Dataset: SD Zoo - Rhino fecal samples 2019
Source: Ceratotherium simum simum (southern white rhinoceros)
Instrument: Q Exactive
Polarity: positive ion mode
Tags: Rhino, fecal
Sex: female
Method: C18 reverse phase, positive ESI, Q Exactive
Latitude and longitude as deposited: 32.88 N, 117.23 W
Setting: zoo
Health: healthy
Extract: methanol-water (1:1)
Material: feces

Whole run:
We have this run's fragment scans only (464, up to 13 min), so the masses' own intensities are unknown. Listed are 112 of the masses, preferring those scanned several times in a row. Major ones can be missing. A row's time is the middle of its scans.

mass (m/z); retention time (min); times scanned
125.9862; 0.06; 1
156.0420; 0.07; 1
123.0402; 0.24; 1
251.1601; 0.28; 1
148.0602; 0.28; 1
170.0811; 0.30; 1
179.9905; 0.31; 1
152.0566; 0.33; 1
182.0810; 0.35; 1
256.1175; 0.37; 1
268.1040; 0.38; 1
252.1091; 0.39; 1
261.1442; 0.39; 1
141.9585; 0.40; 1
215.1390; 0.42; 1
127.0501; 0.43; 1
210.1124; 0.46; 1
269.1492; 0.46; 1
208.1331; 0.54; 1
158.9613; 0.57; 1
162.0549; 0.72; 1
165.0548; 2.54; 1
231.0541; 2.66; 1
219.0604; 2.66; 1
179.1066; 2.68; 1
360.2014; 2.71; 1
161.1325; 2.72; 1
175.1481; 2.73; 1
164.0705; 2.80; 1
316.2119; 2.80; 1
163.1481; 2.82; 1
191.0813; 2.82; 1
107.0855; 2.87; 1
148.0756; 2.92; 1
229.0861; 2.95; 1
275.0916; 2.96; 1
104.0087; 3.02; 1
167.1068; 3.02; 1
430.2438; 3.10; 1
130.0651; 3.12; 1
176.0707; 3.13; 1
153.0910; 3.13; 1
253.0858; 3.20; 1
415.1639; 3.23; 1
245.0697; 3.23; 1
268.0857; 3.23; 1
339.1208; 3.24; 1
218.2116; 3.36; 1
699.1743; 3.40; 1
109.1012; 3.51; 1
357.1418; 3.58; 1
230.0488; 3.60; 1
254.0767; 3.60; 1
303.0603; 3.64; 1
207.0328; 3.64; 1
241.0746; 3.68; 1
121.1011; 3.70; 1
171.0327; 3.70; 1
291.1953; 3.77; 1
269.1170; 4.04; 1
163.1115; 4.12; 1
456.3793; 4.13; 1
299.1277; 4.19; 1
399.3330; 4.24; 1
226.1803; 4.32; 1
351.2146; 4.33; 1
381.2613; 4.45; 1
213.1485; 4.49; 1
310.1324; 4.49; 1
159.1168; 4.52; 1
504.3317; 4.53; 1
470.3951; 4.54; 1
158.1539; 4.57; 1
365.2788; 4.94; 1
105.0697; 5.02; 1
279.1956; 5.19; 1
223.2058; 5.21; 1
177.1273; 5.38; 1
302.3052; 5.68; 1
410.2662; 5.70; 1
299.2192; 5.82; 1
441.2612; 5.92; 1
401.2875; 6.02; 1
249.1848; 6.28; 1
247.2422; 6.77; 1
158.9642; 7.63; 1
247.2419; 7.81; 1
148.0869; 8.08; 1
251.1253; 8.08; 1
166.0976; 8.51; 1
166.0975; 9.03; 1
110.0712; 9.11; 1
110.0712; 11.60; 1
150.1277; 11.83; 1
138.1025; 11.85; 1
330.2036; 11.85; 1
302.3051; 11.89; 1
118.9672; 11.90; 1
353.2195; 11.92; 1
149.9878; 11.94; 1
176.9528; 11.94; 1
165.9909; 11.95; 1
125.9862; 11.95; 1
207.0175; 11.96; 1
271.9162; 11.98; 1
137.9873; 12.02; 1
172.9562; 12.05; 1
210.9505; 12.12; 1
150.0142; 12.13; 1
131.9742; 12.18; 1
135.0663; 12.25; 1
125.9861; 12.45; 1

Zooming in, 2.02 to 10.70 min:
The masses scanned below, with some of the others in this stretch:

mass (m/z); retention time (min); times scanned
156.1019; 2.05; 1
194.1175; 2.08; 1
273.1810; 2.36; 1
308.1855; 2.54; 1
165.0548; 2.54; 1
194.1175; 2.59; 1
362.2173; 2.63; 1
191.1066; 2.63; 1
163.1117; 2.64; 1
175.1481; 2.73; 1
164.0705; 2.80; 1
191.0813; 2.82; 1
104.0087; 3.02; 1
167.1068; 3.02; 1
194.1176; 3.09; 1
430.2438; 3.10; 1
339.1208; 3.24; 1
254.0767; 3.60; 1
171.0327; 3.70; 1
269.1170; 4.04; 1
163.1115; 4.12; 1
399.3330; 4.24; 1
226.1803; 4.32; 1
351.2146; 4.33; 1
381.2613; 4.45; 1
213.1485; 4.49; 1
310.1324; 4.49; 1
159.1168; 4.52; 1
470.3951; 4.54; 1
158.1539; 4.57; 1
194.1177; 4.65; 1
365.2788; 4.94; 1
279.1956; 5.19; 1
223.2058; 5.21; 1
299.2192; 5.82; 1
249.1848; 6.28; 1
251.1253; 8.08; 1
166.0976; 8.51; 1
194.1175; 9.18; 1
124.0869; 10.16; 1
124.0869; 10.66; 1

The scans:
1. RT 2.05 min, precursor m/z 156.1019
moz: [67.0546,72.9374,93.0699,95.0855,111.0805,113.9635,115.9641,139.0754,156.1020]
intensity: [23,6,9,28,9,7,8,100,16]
Ion formula C8H14NO2+; adduct and structure open.
Assigned peaks: 67.0546 C5H7+ (loss of C3H7NO2) | 93.0699 C7H9+ (loss of CH5NO2) | 95.0855 C7H11+ (loss of CH3NO2) | 111.0805 C7H11O+ (loss of CH3NO) | 139.0754 C8H11O2+ (loss of NH3) | 156.1020 C8H14NO2+ (precursor)

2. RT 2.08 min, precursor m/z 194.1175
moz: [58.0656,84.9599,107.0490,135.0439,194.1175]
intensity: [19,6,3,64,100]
Ion formula C11H16NO2+; adduct and structure open.
Assigned peaks: 58.0656 C3H8N+ | 107.0490 C7H7O+ (loss of C4H9NO) | 135.0439 C8H7O2+ (loss of C3H9N) | 194.1175 C11H16NO2+ (precursor)
Possible structures for C11H16NO2 [M]+ (probability): 32% (4-carboxyphenyl)methyl-trimethylazanium, C[N+](C)(C)Cc1ccc(C(=O)O)cc1 | 5% (3-carboxyphenyl)methyl-trimethylazanium, C[N+](C)(C)Cc1cccc(C(=O)O)c1 | 63% none of these

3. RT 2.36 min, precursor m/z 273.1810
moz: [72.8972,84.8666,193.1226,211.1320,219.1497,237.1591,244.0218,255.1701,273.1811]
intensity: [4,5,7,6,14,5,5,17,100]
Ion formula C13H25N2O4+; adduct and structure open.
Assigned peaks: 193.1226 C12H17O2+ | 211.1320 C12H19O3+ (loss of CH6N2O) | 219.1497 C13H19N2O+ (loss of 3 H2O) | 237.1591 C13H21N2O2+ (loss of 2 H2O) | 255.1701 C13H23N2O3+ (loss of H2O) | 273.1811 C13H25N2O4+ (precursor)

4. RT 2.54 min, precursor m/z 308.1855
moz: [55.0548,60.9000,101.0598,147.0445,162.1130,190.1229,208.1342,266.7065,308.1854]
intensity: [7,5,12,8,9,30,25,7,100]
Ion formula C17H26NO4+; adduct and structure open.
Assigned peaks: 55.0548 C4H7+ | 101.0598 C5H9O2+ | 147.0445 C9H7O2+ | 162.1130 C7H16NO3+ | 190.1229 C12H16NO+ | 208.1342 C12H18NO2+ | 308.1854 C17H26NO4+ (precursor)

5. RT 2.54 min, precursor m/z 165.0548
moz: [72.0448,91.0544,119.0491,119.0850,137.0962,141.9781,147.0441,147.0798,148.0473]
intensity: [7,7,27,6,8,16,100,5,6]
Ion formula C9H9O3+; adduct and structure open. Class: Cinnamic acids and derivatives.
Assigned peaks: 91.0544 C7H7+ (loss of C2H2O3) | 119.0491 C8H7O+ (loss of CH2O2) | 147.0441 C9H7O2+ (loss of H2O)

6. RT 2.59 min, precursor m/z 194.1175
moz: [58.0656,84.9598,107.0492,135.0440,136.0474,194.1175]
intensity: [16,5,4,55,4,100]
Ion formula C11H16NO2+; adduct and structure open.
Assigned peaks: 58.0656 C3H8N+ | 107.0492 C7H7O+ (loss of C4H9NO) | 135.0440 C8H7O2+ (loss of C3H9N) | 194.1175 C11H16NO2+ (precursor)
Possible structures for C11H16NO2 [M]+ (probability): 32% (4-carboxyphenyl)methyl-trimethylazanium, C[N+](C)(C)Cc1ccc(C(=O)O)cc1 | 5% (3-carboxyphenyl)methyl-trimethylazanium, C[N+](C)(C)Cc1cccc(C(=O)O)c1 | 63% none of these

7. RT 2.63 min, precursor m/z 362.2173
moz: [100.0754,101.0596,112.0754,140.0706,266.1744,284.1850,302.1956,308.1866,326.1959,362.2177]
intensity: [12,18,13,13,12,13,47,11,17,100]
Likely formula C17H31NO7 ([M+H]+, ion C17H32NO7+).
Assigned peaks: 100.0754 C5H10NO+ | 101.0596 C5H9O2+ | 112.0754 C6H10NO+ | 140.0706 C7H10NO2+ | 266.1744 C15H24NO3+ | 284.1850 C15H26NO4+ (loss of C2H6O3) | 302.1956 C15H28NO5+ (loss of C2H4O2) | 308.1866 C17H26NO4+ (loss of 3 H2O) | 326.1959 C17H28NO5+ (loss of 2 H2O) | 362.2177 C17H32NO7+ (precursor)

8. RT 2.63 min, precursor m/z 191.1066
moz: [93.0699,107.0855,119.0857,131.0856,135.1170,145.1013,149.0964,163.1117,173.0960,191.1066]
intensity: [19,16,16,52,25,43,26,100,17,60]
Ion formula C12H15O2+; adduct and structure open.
Assigned peaks: 93.0699 C7H9+ (loss of C5H6O2) | 107.0855 C8H11+ (loss of C4H4O2) | 119.0857 C9H11+ (loss of C3H4O2) | 131.0856 C10H11+ (loss of C2H4O2) | 135.1170 C10H15+ (loss of C2O2) | 145.1013 C11H13+ (loss of CH2O2) | 149.0964 C10H13O+ (loss of C2H2O) | 163.1117 C11H15O+ (loss of CO) | 173.0960 C12H13O+ (loss of H2O) | 191.1066 C12H15O2+ (precursor)

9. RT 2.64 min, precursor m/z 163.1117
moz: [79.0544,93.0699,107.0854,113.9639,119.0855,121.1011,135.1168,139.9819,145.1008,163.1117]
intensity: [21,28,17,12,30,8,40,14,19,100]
Ion formula C11H15O+; adduct and structure open.
Assigned peaks: 79.0544 C6H7+ (loss of C5H8O) | 93.0699 C7H9+ (loss of C4H6O) | 107.0854 C8H11+ (loss of C3H4O) | 119.0855 C9H11+ (loss of C2H4O) | 121.1011 C9H13+ (loss of C2H2O) | 135.1168 C10H15+ (loss of CO) | 145.1008 C11H13+ (loss of H2O) | 163.1117 C11H15O+ (precursor)

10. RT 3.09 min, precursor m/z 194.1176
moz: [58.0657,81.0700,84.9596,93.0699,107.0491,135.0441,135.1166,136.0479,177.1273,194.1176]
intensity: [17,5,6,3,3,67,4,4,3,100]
Ion formula C11H16NO2+; adduct and structure open.
Assigned peaks: 58.0657 C3H8N+ | 81.0700 C6H9+ | 93.0699 C7H9+ | 107.0491 C7H7O+ (loss of C4H9NO) | 135.0441 C8H7O2+ (loss of C3H9N) | 135.1166 C10H15+ (loss of CHNO2) | 194.1176 C11H16NO2+ (precursor)

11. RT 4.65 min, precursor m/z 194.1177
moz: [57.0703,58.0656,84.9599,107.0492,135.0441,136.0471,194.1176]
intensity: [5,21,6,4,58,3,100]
Ion formula C11H16NO2+; adduct and structure open.
Assigned peaks: 57.0703 C4H9+ | 58.0656 C3H8N+ | 107.0492 C7H7O+ (loss of C4H9NO) | 135.0441 C8H7O2+ (loss of C3H9N) | 194.1176 C11H16NO2+ (precursor)
Possible structures for C11H16NO2 [M]+ (probability): 32% (4-carboxyphenyl)methyl-trimethylazanium, C[N+](C)(C)Cc1ccc(C(=O)O)cc1 | 5% (3-carboxyphenyl)methyl-trimethylazanium, C[N+](C)(C)Cc1cccc(C(=O)O)c1 | 63% none of these

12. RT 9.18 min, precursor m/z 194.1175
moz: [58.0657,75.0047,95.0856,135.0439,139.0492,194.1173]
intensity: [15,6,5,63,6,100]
Likely formula C11H15NO2 ([M+H]+, ion C11H16NO2+).
Assigned peaks: 58.0657 C3H8N+ | 95.0856 C7H11+ (loss of C4H5NO2) | 135.0439 C8H7O2+ (loss of C3H9N) | 194.1173 C11H16NO2+ (precursor)
Possible structures for C11H15NO2 [M+H]+ (probability): 37% pentyl pyridine-4-carboxylate, CCCCCOC(=O)c1ccncc1 | 63% none of these

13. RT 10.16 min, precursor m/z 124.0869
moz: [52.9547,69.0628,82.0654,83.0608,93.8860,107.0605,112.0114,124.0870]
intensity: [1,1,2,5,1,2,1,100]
Ion formula C6H10N3+; adduct and structure open. Class: Diazines.
Assigned peaks: 82.0654 C5H8N+ (loss of CH2N2) | 83.0608 C4H7N2+ (loss of C2H3N) | 107.0605 C6H7N2+ (loss of NH3) | 124.0870 C6H10N3+ (precursor)

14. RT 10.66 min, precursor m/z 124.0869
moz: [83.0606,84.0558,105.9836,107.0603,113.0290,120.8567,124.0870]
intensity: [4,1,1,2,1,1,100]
Ion formula C6H10N3+; adduct and structure open.
Assigned peaks: 83.0606 C4H7N2+ (loss of C2H3N) | 84.0558 C3H6N3+ (loss of C3H4) | 107.0603 C6H7N2+ (loss of NH3) | 124.0870 C6H10N3+ (precursor)

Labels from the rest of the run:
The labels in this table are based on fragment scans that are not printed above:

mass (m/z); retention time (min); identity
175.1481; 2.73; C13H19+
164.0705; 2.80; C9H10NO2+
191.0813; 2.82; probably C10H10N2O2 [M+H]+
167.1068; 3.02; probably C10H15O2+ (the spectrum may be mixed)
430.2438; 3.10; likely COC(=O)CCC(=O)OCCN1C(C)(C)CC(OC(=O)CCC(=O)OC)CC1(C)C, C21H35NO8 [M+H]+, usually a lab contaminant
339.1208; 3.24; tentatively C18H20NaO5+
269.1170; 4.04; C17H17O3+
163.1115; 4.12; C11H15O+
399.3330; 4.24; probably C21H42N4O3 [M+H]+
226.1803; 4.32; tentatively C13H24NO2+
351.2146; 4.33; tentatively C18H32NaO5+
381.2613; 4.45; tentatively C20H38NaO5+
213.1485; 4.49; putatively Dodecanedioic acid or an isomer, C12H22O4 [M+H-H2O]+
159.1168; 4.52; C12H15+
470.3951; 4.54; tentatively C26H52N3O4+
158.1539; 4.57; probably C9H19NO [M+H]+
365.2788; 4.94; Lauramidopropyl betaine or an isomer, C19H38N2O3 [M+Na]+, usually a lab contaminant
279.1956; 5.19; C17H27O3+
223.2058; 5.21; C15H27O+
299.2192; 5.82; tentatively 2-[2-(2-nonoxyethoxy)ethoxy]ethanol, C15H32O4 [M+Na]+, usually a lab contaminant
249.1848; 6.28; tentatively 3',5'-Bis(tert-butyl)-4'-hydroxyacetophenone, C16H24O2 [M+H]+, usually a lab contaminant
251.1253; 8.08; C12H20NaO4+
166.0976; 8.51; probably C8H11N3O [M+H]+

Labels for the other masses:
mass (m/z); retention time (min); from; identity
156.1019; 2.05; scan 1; C8H14NO2+
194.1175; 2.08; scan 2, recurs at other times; C11H16NO2+ (perhaps background, or a peak's tail)
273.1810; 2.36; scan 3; C13H25N2O4+
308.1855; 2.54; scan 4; C17H26NO4+
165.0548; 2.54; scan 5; C9H9O3+
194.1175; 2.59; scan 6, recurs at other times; C11H16NO2+ (perhaps background, or a peak's tail)
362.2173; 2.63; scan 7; probably C17H31NO7 [M+H]+
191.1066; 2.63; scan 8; C12H15O2+
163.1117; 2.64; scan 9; C11H15O+
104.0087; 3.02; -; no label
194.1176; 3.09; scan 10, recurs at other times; C11H16NO2+ (perhaps background, or a peak's tail)
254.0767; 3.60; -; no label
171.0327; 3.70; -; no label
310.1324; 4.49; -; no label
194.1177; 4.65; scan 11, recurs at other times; C11H16NO2+ (perhaps background, or a peak's tail)
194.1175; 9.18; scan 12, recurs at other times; probably C11H15NO2 [M+H]+ (perhaps background, or a peak's tail)
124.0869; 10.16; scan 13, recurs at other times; C6H10N3+ (perhaps background, or a peak's tail)
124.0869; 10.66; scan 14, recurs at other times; C6H10N3+ (perhaps background, or a peak's tail)